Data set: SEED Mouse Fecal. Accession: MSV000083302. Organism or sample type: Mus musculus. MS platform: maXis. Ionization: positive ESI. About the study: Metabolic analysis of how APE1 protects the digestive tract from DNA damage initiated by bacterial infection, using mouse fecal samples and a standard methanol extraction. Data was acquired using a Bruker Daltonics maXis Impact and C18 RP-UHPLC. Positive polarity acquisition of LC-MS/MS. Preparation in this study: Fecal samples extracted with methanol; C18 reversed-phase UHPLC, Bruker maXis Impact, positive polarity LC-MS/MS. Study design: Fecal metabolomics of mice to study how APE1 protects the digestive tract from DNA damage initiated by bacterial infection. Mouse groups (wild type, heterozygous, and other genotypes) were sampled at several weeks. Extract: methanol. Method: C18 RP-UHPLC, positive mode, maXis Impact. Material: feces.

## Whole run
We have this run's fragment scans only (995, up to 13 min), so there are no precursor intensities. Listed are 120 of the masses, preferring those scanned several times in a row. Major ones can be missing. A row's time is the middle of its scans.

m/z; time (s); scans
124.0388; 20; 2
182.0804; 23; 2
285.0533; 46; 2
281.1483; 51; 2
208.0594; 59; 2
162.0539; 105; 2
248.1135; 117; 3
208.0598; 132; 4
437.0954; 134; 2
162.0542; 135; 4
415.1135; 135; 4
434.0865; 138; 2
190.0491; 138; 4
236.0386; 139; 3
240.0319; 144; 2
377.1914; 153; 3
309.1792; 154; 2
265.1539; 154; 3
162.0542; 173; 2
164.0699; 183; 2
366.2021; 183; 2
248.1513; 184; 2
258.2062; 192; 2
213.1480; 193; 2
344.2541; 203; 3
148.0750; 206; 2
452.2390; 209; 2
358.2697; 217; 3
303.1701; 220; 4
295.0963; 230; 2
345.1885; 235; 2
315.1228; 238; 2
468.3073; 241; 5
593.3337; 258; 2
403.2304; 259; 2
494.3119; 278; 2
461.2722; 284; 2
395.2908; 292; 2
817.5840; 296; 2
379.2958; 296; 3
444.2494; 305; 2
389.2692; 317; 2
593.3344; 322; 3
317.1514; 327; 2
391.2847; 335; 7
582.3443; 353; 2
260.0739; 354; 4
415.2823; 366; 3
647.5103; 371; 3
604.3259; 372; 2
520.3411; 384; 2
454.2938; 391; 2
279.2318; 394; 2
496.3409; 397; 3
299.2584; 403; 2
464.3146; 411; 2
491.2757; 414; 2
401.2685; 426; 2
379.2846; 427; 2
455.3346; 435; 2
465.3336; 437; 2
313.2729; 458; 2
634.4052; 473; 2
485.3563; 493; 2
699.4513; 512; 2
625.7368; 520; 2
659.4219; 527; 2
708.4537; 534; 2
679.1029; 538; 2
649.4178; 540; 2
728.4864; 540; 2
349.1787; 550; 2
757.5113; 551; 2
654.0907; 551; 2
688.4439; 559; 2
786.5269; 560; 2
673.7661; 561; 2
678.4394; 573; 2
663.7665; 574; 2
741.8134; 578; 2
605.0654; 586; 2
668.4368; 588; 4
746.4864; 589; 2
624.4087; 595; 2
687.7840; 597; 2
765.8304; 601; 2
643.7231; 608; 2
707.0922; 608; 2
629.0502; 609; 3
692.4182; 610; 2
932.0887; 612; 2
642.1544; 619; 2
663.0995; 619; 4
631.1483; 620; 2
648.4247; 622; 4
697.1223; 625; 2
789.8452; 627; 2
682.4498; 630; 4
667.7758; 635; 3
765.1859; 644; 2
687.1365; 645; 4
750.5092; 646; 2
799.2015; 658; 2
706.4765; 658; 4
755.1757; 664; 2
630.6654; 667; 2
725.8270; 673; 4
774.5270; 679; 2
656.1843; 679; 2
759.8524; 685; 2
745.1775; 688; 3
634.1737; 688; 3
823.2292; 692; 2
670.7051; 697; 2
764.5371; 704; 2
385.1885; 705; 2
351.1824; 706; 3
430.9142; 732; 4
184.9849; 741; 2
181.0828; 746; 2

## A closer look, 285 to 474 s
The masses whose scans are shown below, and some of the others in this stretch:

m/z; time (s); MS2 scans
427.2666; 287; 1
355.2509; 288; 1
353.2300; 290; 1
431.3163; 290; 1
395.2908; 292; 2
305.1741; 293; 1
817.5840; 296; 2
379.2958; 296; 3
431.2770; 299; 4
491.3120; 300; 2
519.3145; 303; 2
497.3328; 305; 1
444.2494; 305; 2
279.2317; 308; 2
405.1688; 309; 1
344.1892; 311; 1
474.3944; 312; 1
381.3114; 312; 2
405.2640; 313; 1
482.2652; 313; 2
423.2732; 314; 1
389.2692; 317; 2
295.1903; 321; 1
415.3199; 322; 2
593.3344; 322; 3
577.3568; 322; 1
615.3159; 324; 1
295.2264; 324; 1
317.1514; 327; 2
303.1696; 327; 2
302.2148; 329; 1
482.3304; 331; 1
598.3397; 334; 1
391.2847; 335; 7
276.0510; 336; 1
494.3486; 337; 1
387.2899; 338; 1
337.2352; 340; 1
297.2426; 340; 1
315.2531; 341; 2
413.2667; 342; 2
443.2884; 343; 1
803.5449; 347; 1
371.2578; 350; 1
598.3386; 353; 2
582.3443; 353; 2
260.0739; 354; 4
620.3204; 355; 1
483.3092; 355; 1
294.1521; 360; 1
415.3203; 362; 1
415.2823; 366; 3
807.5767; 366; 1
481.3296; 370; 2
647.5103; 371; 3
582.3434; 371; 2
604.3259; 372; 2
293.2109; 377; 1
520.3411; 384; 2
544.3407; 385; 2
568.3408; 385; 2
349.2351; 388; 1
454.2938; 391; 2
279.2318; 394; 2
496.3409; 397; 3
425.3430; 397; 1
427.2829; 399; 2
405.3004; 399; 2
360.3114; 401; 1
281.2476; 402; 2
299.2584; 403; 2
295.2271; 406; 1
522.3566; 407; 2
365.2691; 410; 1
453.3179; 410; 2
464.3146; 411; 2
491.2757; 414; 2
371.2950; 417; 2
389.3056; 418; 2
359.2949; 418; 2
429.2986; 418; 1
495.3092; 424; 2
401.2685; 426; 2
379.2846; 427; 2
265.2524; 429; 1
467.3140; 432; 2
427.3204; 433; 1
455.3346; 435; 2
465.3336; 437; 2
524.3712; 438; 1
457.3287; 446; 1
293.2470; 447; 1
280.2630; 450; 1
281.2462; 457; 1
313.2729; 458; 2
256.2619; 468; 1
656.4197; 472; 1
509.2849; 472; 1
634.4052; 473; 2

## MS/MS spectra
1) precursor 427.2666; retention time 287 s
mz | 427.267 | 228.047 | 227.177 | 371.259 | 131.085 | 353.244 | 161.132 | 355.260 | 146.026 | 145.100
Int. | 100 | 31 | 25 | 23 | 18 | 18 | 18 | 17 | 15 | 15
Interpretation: Small ions: 161.132 C12H17+, 131.085 C10H11+.

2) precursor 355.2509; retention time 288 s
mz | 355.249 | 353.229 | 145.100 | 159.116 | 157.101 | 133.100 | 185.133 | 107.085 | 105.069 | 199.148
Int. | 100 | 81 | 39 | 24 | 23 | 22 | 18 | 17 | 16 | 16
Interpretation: Ion formula probably C20H35O5+. (p = 0.74).
Peak formulas, by exact mass: 105.069: C8H9+; 107.085: C8H11+; 133.100: C10H13+; 145.100: C11H13+; 157.101: C12H13+; 159.116: C12H15+; 185.133: C14H17+; 355.249: C20H35O5+ (precursor)

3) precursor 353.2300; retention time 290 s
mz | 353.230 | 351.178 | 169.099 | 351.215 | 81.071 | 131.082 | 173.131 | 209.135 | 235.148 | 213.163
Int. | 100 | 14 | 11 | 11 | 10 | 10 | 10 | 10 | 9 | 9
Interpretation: Ion formula probably C20H33O5+. This scan alone may not settle the call.

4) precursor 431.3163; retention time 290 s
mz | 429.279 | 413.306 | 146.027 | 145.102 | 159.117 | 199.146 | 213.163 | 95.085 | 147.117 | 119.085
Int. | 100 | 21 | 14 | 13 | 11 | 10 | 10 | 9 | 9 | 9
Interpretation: Ion C27H43O4+, likely [M+H-2H2O]+ of C27H46O6; structure open. Much of the strong signal is not assigned to this ion.

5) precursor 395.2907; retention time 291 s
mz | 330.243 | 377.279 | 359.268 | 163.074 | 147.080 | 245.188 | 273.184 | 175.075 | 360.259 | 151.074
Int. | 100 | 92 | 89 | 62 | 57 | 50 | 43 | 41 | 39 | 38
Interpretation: Ion C22H39N2O4+, likely [M+H]+ of C22H38N2O4; structure open. This scan alone may not settle the call. (p = 0.74).
Peak formulas, by exact mass: 147.080: C10H11O+; 151.074: C9H11O2+; 163.074: C10H11O2+; 175.075: C11H11O2+; 245.188: C17H25O+; 330.243: C21H32NO2+; 359.268: C22H35N2O2+; 377.279: C22H37N2O3+

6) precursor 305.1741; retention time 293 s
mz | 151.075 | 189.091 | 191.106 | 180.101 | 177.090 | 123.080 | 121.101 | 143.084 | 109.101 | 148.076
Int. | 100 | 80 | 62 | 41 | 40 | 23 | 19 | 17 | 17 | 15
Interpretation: Ion C18H25O4+, likely [M+H]+ of C18H24O4; structure open. (p = 0.85).
Possible structures for C18H24O4 [M+H]+ (probability): CC(=CCCC1(C)CCc2cc(O)c(C)c(C)c2O1)C(=O)O (in silico), p=0.17; something else, p=0.83
Peak formulas, by exact mass: 109.101: C8H13+; 121.101: C9H13+; 123.080: C8H11O+; 151.075: C9H11O2+; 177.090: C11H13O2+; 189.091: C12H13O2+; 191.106: C12H15O2+

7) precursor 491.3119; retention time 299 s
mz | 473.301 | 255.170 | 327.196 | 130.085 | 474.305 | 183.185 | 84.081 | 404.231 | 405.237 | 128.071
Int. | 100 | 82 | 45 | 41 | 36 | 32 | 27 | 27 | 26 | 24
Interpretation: Ion formula probably C27H43N2O6+. This scan alone may not settle the call. (p = 0.74).
Peak formulas, by exact mass: 84.081: C5H10N+; 128.071: C6H10NO2+; 130.085: C6H12NO2+; 183.185: C11H23N2+; 255.170: C13H23N2O3+; 327.196: C21H27O3+; 405.237: C22H33N2O5+; 473.301: C27H41N2O5+

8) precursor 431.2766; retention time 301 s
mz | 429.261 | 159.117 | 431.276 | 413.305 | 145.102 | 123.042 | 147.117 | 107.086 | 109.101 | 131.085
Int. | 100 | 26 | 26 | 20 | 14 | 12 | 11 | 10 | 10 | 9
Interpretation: Ion formula probably C24H40NaO5+.

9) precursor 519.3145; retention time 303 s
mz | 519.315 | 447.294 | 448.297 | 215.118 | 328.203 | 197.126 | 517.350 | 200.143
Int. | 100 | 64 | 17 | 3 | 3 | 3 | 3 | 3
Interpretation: Ion formula probably C24H48NaO10+. Another ion of the same compound would help confirm this. (p = 0.74)

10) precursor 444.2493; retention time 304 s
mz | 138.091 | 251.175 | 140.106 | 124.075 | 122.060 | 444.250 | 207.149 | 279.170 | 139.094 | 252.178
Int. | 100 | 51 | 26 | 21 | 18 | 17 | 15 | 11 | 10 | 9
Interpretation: Ranked ion formulas (unconfirmed): C24H34N3O5+ 0.29.

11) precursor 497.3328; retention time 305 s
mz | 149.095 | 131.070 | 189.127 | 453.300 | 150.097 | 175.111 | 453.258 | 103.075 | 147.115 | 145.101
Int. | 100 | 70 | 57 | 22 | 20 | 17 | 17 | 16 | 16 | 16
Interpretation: Small ions: 145.101 C11H13+.

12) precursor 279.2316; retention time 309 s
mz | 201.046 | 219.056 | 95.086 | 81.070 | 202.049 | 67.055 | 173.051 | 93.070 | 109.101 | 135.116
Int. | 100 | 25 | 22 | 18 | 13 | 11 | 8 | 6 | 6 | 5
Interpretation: Ion formula C18H31O2+; adduct and structure open. Much of the strong signal is not assigned to this ion.

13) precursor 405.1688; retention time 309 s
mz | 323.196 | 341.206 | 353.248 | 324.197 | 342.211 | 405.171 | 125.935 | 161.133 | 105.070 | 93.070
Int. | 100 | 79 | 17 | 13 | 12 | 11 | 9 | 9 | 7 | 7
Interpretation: Small ions: 105.070 C8H9+, 93.070 C7H9+.

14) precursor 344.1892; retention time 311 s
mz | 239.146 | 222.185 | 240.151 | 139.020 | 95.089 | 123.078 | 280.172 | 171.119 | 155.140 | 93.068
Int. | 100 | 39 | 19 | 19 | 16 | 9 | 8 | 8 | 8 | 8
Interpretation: Ion formula probably C17H30NO4S+. (p = 0.57).
Peak formulas, by exact mass: 139.020: C7H7OS+; 171.119: C10H19S+; 222.185: C14H24NO+; 239.146: C14H23OS+; 280.172: C16H26NOS+

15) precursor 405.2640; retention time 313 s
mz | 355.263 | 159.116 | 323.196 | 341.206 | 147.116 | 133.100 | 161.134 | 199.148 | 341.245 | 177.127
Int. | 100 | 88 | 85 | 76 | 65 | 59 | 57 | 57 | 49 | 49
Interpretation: Ion C24H37O5+, likely [M+H]+ of C24H36O5; structure open. This scan alone may not settle the call. (p = 0.76).
Possible structures for C24H36O5 [M+H]+ (probability): CC(CCC(=O)O)C1CCC2C1(C)CCC1C23C=CC2(CC(O)CCC12C)OO3, p=0.08; 6,7-diketolithocholic acid, CC(CCC(=O)O)C1CCC2C3C(=O)C(=O)C4CC(O)CCC4(C)C3CCC12C, p=0.06; CC(CCC(=O)O)C1CCC2C3CCC4CC(O)C(=O)C(=O)C4(C)C3CCC12C, p=0.03; something else, p=0.83
Peak formulas, by exact mass: 133.100: C10H13+; 147.116: C11H15+; 159.116: C12H15+; 177.127: C12H17O+; 199.148: C15H19+; 341.245: C23H33O2+

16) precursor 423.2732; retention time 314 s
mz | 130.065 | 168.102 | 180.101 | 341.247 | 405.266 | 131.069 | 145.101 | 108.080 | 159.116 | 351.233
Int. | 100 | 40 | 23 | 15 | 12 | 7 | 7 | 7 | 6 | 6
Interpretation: Ion formula probably C24H39O6+. This scan alone may not settle the call. Much of the strong signal is not assigned to this ion.

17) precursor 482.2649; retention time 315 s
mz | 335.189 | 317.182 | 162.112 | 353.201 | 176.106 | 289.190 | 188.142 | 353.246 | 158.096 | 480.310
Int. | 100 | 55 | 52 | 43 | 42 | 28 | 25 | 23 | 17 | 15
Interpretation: Small ions: 158.096 C11H12N+.

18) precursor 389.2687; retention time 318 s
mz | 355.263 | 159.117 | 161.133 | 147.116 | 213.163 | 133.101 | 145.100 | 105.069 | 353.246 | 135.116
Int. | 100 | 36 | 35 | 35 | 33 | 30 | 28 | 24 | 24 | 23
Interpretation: Ion formula C24H37O4+; adduct and structure open. (p = 0.99). Likely class: Steroids and steroid derivatives.
Peak formulas, by exact mass: 105.069: C8H9+; 133.101: C10H13+; 135.116: C10H15+; 145.100: C11H13+; 147.116: C11H15+; 159.117: C12H15+; 161.133: C12H17+; 213.163: C16H21+; 353.246: C24H33O2+

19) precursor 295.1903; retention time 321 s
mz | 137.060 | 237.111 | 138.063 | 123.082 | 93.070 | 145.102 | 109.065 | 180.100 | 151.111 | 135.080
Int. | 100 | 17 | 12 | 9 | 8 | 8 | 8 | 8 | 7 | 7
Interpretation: Ion C17H27O4+, likely [M+H]+ of C17H26O4; structure open. (p = 0.77).
Peak formulas, by exact mass: 93.070: C7H9+; 109.065: C7H9O+; 135.080: C9H11O+; 137.060: C8H9O2+; 145.102: C11H13+; 151.111: C10H15O+; 237.111: C13H17O4+

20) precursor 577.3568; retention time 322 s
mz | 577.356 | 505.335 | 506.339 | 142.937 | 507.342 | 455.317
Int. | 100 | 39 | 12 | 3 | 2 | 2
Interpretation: Ion C27H54NaO11+, likely [M+Na]+ of C27H54O11; structure open. (p = 0.88). Likely class: Organooxygen compounds. Another ion of the same compound would help confirm this.
Peak formulas, by exact mass: 455.317: C22H47O9+; 577.356: C27H54NaO11+ (precursor)

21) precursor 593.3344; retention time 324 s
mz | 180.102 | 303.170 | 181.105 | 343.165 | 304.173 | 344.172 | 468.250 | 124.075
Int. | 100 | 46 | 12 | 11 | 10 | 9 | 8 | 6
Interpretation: Comes out with scan 20, and together they fit one molecule, C27H54O11, as [M+Na]+ there and [M+K]+ here. Going by this scan only: [M+H]+ of C33H44N4O6; best candidate, uncertain: Urobilinogen, CCC1=C(C)C(Cc2[nH]c(Cc3[nH]c(CC4NC(=O)C(C)=C4CC)c(C)c3CCC(=O)O)c(CCC(=O)O)c2C)NC1=O. (p = 0.65). Likely class: Tetrapyrroles and derivatives.
Possible structures for C33H44N4O6 [M+H]+ (probability): Urobilinogen, CCC1=C(C)C(Cc2[nH]c(Cc3[nH]c(CC4NC(=O)C(C)=C4CC)c(C)c3CCC(=O)O)c(CCC(=O)O)c2C)NC1=O, p=0.65; CCC1=C(C)C(Cc2[nH]c(Cc3[nH]c(CC4NC(=O)C(CC)=C4C)c(C)c3CCC(=O)O)c(CCC(=O)O)c2C)NC1=O, p=0.06; something else, p=0.29
Peak formulas, by exact mass: 124.075: C7H10NO+; 180.102: C10H14NO2+; 303.170: C17H23N2O3+; 343.165: C19H23N2O4+

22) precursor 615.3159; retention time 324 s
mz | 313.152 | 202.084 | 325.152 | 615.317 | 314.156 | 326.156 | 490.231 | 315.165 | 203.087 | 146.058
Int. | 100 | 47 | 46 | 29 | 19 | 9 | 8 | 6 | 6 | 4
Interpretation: Elutes with scan 21, and the two masses fit one molecule, C33H44N4O6, as [M+H]+ there and [M+Na]+ here. Likely Urobilinogen, CCC1=C(C)C(Cc2[nH]c(Cc3[nH]c(CC4NC(=O)C(C)=C4CC)c(C)c3CCC(=O)O)c(CCC(=O)O)c2C)NC1=O (C33H44N4O6, [M+Na]+). (p = 0.72). Likely class: Tetrapyrroles and derivatives.
Possible structures for C33H44N4O6 [M+Na]+ (probability): Urobilinogen, CCC1=C(C)C(Cc2[nH]c(Cc3[nH]c(CC4NC(=O)C(C)=C4CC)c(C)c3CCC(=O)O)c(CCC(=O)O)c2C)NC1=O, p=0.72; CCC1=C(C)C(Cc2[nH]c(Cc3[nH]c(CC4NC(=O)C(CC)=C4C)c(C)c3CCC(=O)O)c(CCC(=O)O)c2C)NC1=O, p=0.08; something else, p=0.20
Peak formulas, by exact mass: 146.058: C7H9NNaO+; 202.084: C10H13NNaO2+; 615.317: C33H44N4NaO6+ (precursor)

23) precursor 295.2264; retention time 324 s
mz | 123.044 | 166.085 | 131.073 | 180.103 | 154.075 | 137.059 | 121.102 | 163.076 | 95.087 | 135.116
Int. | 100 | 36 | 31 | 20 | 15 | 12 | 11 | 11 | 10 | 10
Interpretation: Ion formula probably C18H31O3+. This scan alone may not settle the call.

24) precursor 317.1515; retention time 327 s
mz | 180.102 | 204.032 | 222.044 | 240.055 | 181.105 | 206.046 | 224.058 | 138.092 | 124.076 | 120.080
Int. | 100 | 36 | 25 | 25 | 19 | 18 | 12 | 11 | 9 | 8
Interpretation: Small ions: 138.092 C8H12NO+, 120.080 C8H10N+.

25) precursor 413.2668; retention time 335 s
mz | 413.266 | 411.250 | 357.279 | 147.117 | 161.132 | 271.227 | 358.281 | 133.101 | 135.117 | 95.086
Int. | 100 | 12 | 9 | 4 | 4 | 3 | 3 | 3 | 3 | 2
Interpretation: Ion formula probably C24H38NaO4+. This scan alone may not settle the call. (p = 0.83).
Possible structures for C24H38O4 [M+Na]+ (probability): Apocholic acid, CC(CCC(=O)O)C1CCC2=C3CCC4CC(O)CCC4(C)C3CC(O)C21C, p=0.19; 3alpha,7beta-Dihydroxy-5beta-chol-22-en-24-oic Acid, CC(C=CC(=O)O)C1CCC2C3C(O)CC4CC(O)CCC4(C)C3CCC12C, p=0.03; 3beta,7beta-Dihydroxychol-5-en-24-oic Acid, CC(CCC(=O)O)C1CCC2C3C(O)C=C4CC(O)CCC4(C)C3CCC12C, p=0.03; something else, p=0.75
Peak formulas, by exact mass: 95.086: C7H11+; 133.101: C10H13+; 135.117: C10H15+; 147.117: C11H15+; 161.132: C12H17+; 271.227: C16H31O3+; 413.266: C24H38NaO4+ (precursor)

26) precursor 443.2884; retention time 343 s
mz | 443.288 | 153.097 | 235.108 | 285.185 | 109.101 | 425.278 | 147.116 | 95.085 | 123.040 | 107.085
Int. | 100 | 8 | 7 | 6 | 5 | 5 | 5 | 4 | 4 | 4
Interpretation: Neutral losses: H2O to 425.278. Small ions: 109.101 C8H13+, 107.085 C8H11+, 95.085 C7H11+. Ranked ion formulas (unconfirmed): C21H39N4O6+ 0.08.

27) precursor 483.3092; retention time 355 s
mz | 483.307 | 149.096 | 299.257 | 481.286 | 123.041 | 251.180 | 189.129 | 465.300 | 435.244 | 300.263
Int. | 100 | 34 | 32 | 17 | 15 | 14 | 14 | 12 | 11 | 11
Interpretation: Neutral losses: H2O to 465.300.

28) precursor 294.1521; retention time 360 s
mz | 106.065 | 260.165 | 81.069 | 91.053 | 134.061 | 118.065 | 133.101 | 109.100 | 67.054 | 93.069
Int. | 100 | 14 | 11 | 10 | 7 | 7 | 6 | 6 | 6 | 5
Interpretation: Ion formula probably C16H24NO2S+. (p = 0.80).
Peak formulas, by exact mass: 67.054: C5H7+; 81.069: C6H9+; 91.053: C7H7+; 93.069: C7H9+; 106.065: C7H8N+; 109.100: C8H13+; 118.065: C8H8N+; 133.101: C10H13+; 260.165: C16H22NO2+

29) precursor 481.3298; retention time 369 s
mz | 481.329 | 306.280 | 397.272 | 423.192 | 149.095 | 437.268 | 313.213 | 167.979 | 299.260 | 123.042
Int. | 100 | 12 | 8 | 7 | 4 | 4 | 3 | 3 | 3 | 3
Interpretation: Not annotated.

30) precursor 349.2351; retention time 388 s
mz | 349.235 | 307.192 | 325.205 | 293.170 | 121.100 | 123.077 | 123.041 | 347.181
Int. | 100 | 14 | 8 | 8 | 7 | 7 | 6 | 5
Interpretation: Ion formula probably C19H34NaO4+.

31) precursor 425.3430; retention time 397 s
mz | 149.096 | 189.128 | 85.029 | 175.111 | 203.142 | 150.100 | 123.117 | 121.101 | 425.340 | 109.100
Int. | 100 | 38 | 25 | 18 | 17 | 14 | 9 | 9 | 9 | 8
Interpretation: [M+H]+ of C29H44O2; a weak lead is alpha-Tocotrienol, CC(C)=CCCC(C)=CCCC(C)=CCCC1(C)CCc2c(C)c(O)c(C)c(C)c2O1 or something close to it. (p = 0.51). Likely class: Prenol lipids.
Possible structures for C29H44O2 [M+H]+ (probability): alpha-Tocotrienol, CC(C)=CCCC(C)=CCCC(C)=CCCC1(C)CCc2c(C)c(O)c(C)c(C)c2O1, p=0.42; CC(=CCCC(C)=CCCC(C)=CCCC1(C)CCc2c(C)cc(C)c(C)c2O1)CO (in silico), p=0.10; something else, p=0.48
Peak formulas, by exact mass: 85.029: C4H5O2+; 109.100: C8H13+; 121.101: C9H13+; 123.117: C9H15+; 149.096: C10H13O+; 175.111: C12H15O+; 189.128: C13H17O+; 203.142: C14H19O+; 425.340: C29H45O2+ (precursor)

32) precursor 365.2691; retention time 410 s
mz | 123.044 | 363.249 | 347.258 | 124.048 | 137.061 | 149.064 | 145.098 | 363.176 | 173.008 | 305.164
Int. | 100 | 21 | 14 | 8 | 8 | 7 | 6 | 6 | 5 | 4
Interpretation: Neutral losses: H2O to 347.258. Ranked ion formulas (unconfirmed): C22H37O4+ 0.73.

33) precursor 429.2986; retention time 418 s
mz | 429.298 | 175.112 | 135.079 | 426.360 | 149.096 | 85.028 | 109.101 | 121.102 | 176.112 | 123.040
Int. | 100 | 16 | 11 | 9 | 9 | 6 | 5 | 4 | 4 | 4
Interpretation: [M+Na]+ of C25H42O4; a weak lead is Methyl Deoxycholate, COC(=O)CCC(C)C1CCC2C3CCC4CC(O)CCC4(C)C3CC(O)C12C or something close to it. Another ion of the same compound would help confirm this. (p = 0.64).
Peak formulas, by exact mass: 85.028: C4H5O2+; 109.101: C8H13+; 135.079: C9H11O+; 149.096: C10H13O+; 175.112: C12H15O+; 429.298: C25H42NaO4+ (precursor)

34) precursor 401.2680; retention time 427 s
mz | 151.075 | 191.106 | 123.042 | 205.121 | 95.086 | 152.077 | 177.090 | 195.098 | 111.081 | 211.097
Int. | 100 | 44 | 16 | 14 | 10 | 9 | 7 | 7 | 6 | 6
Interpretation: [M+H]+ of C25H36O4; best candidate, uncertain: 11'-carboxy-gamma-tocotrienol, CC(=CCCC1(C)CCc2cc(O)c(C)c(C)c2O1)CCC=C(C)CCC(=O)O. (p = 0.54). Likely class: Prenol lipids.
Possible structures for C25H36O4 [M+H]+ (probability): 11'-carboxy-gamma-tocotrienol, CC(=CCCC1(C)CCc2cc(O)c(C)c(C)c2O1)CCC=C(C)CCC(=O)O, p=0.54; something else, p=0.46
Peak formulas, by exact mass: 95.086: C7H11+; 111.081: C7H11O+; 151.075: C9H11O2+; 177.090: C11H13O2+; 191.106: C12H15O2+; 205.121: C13H17O2+; 211.097: C11H15O4+

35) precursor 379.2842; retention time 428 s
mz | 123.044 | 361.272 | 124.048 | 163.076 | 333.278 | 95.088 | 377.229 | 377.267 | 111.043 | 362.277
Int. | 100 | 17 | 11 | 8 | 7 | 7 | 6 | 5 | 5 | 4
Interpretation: Ion formula C23H39O4+; adduct and structure open. This scan alone may not settle the call. (p = 0.95).
Peak formulas, by exact mass: 111.043: C6H7O2+; 163.076: C10H11O2+; 333.278: C22H37O2+; 361.272: C23H37O3+

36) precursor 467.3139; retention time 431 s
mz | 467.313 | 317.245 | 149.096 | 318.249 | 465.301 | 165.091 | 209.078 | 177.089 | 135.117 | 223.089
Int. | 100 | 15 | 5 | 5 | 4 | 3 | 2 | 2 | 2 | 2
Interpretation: Ion C28H44NaO4+, likely [M+Na]+ of C28H44O4; structure open. (p = 0.80). Likely class: Prenol lipids. Another ion of the same compound would help confirm this.
Peak formulas, by exact mass: 135.117: C10H15+; 149.096: C10H13O+; 165.091: C10H13O2+; 209.078: C9H14NaO4+; 467.313: C28H44NaO4+ (precursor)

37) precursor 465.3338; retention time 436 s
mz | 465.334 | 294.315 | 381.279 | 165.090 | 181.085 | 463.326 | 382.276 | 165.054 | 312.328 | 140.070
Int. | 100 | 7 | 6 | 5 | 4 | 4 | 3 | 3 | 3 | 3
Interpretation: Ion formula probably C24H50O6P+. This scan alone may not settle the call.

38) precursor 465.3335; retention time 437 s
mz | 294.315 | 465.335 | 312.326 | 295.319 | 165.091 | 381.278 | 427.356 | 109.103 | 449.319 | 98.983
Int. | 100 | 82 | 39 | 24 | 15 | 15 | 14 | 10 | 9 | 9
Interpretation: Ion formula probably C24H50O6P+.

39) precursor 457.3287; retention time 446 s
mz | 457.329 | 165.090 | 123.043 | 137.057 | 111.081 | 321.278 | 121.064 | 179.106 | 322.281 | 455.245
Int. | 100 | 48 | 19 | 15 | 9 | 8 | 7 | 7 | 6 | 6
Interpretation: Ion formula probably C29H45O4+. The call may need more than this one scan. (p = 0.58).
Possible structures for C29H44O4 [M+H]+ (probability): CC1C(O)CCC2(C)C1CCC1(C)C2C(=O)C=C2C3CC(C)(C(=O)O)CCC3(C)CCC21C, p=0.11; CC12CCC(C(=O)O)CC1C1=CC(=O)C3C4(C)CCC(O)C(C)(C)C4CCC3(C)C1(C)CC2, p=0.06; something else, p=0.83
Peak formulas, by exact mass: 111.081: C7H11O+; 121.064: C8H9O+; 165.090: C10H13O2+; 179.106: C11H15O2+; 321.278: C21H37O2+; 457.329: C29H45O4+ (precursor)

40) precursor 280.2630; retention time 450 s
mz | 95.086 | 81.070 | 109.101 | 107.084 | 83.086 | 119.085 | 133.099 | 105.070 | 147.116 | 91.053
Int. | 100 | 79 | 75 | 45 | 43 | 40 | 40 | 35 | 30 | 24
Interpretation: Tentatively the lipid FA 18:2 amide (C18H33NO, [M+H]+). (p = 0.65).
Peak formulas, by exact mass: 81.070: C6H9+; 83.086: C6H11+; 91.053: C7H7+; 95.086: C7H11+; 105.070: C8H9+; 107.084: C8H11+; 109.101: C8H13+; 119.085: C9H11+; 147.116: C11H15+

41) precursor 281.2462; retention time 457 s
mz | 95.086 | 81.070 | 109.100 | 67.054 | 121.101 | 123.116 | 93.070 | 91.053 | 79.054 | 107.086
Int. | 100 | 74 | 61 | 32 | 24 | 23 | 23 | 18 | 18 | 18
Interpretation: Tentatively the lipid FA 18:1;O (C18H34O3, [M+H-H2O]+). (p = 0.55).
Peak formulas, by exact mass: 67.054: C5H7+; 79.054: C6H7+; 81.070: C6H9+; 91.053: C7H7+; 93.070: C7H9+; 95.086: C7H11+; 107.086: C8H11+; 109.100: C8H13+; 121.101: C9H13+; 123.116: C9H15+

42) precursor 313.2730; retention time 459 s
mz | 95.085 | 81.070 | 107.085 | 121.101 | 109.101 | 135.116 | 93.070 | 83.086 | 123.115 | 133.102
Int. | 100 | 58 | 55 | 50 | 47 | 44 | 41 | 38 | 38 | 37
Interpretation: Ion C19H37O3+, likely [M+H]+ of C19H36O3; structure open. (p = 0.78).
Peak formulas, by exact mass: 81.070: C6H9+; 83.086: C6H11+; 93.070: C7H9+; 95.085: C7H11+; 107.085: C8H11+; 109.101: C8H13+; 121.101: C9H13+; 123.115: C9H15+; 133.102: C10H13+; 135.116: C10H15+

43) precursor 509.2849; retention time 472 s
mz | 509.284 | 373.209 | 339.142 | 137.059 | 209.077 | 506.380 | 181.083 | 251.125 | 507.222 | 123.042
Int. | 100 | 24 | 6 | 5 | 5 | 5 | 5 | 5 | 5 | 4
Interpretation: Ion formula probably C29H42NaO6+. This scan alone may not settle the call.

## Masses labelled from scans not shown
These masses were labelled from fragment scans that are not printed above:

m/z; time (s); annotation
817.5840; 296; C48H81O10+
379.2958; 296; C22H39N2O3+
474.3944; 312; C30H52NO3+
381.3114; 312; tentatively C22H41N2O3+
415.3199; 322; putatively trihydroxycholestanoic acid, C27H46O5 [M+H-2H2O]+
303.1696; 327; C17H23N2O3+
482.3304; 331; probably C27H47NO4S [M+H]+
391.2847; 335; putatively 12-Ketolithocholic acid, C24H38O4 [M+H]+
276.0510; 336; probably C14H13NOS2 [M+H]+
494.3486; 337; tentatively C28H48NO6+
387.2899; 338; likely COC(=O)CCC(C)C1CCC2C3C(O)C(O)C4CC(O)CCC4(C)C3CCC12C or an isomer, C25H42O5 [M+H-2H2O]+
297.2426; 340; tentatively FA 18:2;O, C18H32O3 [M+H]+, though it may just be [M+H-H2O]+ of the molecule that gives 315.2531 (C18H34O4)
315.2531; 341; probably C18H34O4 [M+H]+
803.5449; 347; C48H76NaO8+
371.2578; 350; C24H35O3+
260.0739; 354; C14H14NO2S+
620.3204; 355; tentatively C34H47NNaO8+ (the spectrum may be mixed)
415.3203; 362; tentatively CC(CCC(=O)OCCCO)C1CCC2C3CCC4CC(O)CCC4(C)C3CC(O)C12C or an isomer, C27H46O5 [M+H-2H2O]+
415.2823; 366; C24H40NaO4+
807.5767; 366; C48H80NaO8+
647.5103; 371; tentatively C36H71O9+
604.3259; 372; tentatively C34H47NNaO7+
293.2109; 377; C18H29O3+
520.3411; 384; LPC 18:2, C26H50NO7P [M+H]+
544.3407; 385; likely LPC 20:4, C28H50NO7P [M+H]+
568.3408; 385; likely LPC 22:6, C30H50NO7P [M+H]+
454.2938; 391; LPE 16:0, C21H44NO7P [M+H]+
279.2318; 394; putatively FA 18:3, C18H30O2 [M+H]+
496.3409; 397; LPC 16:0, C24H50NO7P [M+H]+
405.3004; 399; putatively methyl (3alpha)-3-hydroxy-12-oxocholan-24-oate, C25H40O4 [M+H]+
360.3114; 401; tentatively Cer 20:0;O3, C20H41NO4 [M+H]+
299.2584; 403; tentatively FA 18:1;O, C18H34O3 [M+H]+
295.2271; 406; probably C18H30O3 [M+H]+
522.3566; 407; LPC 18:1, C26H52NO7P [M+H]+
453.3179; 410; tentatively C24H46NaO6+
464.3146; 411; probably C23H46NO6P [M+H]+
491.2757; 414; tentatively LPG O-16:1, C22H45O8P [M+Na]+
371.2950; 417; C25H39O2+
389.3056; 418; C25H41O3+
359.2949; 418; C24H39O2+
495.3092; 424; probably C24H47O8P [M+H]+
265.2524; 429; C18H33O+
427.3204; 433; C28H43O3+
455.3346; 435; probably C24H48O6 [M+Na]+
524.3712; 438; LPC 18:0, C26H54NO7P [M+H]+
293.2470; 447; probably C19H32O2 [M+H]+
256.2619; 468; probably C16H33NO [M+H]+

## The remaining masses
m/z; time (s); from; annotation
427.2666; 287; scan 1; not assigned
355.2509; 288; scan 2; tentatively C20H35O5+
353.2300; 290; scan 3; tentatively C20H33O5+
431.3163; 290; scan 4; probably C27H46O6 [M+H-2H2O]+ (the spectrum may be mixed)
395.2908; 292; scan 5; probably C22H38N2O4 [M+H]+
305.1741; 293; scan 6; probably C18H24O4 [M+H]+
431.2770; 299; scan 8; tentatively C24H40NaO5+
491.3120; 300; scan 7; tentatively C27H43N2O6+
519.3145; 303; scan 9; tentatively C24H48NaO10+
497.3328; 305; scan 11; not assigned
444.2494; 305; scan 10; not assigned
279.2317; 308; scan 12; probably C18H31O2+ (the spectrum may be mixed)
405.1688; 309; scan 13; not assigned
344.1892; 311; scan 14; tentatively C17H30NO4S+
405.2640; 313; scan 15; probably C24H36O5 [M+H]+
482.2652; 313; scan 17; not assigned
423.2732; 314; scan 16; tentatively C24H39O6+ (the spectrum may be mixed)
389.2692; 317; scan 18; C24H37O4+
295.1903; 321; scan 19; probably C17H26O4 [M+H]+
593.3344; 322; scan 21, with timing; probably [M+H]+ of the molecule that gives 615.3159 (likely Urobilinogen)
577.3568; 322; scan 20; probably C27H54O11 [M+Na]+
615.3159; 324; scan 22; likely Urobilinogen, C33H44N4O6 [M+Na]+
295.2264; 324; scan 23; tentatively C18H31O3+
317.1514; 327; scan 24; not assigned
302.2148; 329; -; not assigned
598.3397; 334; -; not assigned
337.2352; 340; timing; probably [M+Na]+ of the molecule that gives 315.2531 (C18H34O4)
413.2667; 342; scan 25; tentatively C24H38NaO4+
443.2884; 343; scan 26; not assigned
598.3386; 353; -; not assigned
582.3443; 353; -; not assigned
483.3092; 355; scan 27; not assigned
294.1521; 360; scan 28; tentatively C16H24NO2S+
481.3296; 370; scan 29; not assigned
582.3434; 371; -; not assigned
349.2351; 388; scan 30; tentatively C19H34NaO4+
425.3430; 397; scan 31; tentatively alpha-Tocotrienol or an isomer, C29H44O2 [M+H]+
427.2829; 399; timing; probably [M+Na]+ of the molecule that gives 405.3004 (C25H40O4)
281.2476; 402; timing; probably [M+H-H2O]+ of the molecule that gives 299.2584 (tentatively FA 18:1;O)
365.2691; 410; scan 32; not assigned
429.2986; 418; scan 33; tentatively Methyl Deoxycholate or an isomer, C25H42O4 [M+Na]+
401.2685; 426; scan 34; tentatively 11'-carboxy-gamma-tocotrienol, C25H36O4 [M+H]+
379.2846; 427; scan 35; probably C23H39O4+
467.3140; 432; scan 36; probably C28H44O4 [M+Na]+
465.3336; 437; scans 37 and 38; tentatively C24H50O6P+
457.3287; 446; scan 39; tentatively C29H45O4+
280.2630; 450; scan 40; tentatively FA 18:2 amide, C18H33NO [M+H]+
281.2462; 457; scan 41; tentatively FA 18:1;O, C18H34O3 [M+H-H2O]+
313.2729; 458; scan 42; probably C19H36O3 [M+H]+
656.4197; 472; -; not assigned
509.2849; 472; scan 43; tentatively C29H42NaO6+
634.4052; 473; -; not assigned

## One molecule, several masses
- At 324 s, 2 masses probably come from one molecule, likely Urobilinogen (C33H44N4O6): 615.3159 [M+Na]+ and 593.3344 [M+H]+.
- At 341 s, 2 masses probably come from one molecule, C18H34O4: 315.2531 [M+H]+ and 337.2352 [M+Na]+.
- At 399 s, 2 masses probably come from one molecule, putatively methyl (3alpha)-3-hydroxy-12-oxocholan-24-oate (C25H40O4): 405.3004 [M+H]+ and 427.2829 [M+Na]+.
- At 403 s, 2 masses probably come from one molecule, tentatively FA 18:1;O (C18H34O3): 299.2584 [M+H]+ and 281.2476 [M+H-H2O]+.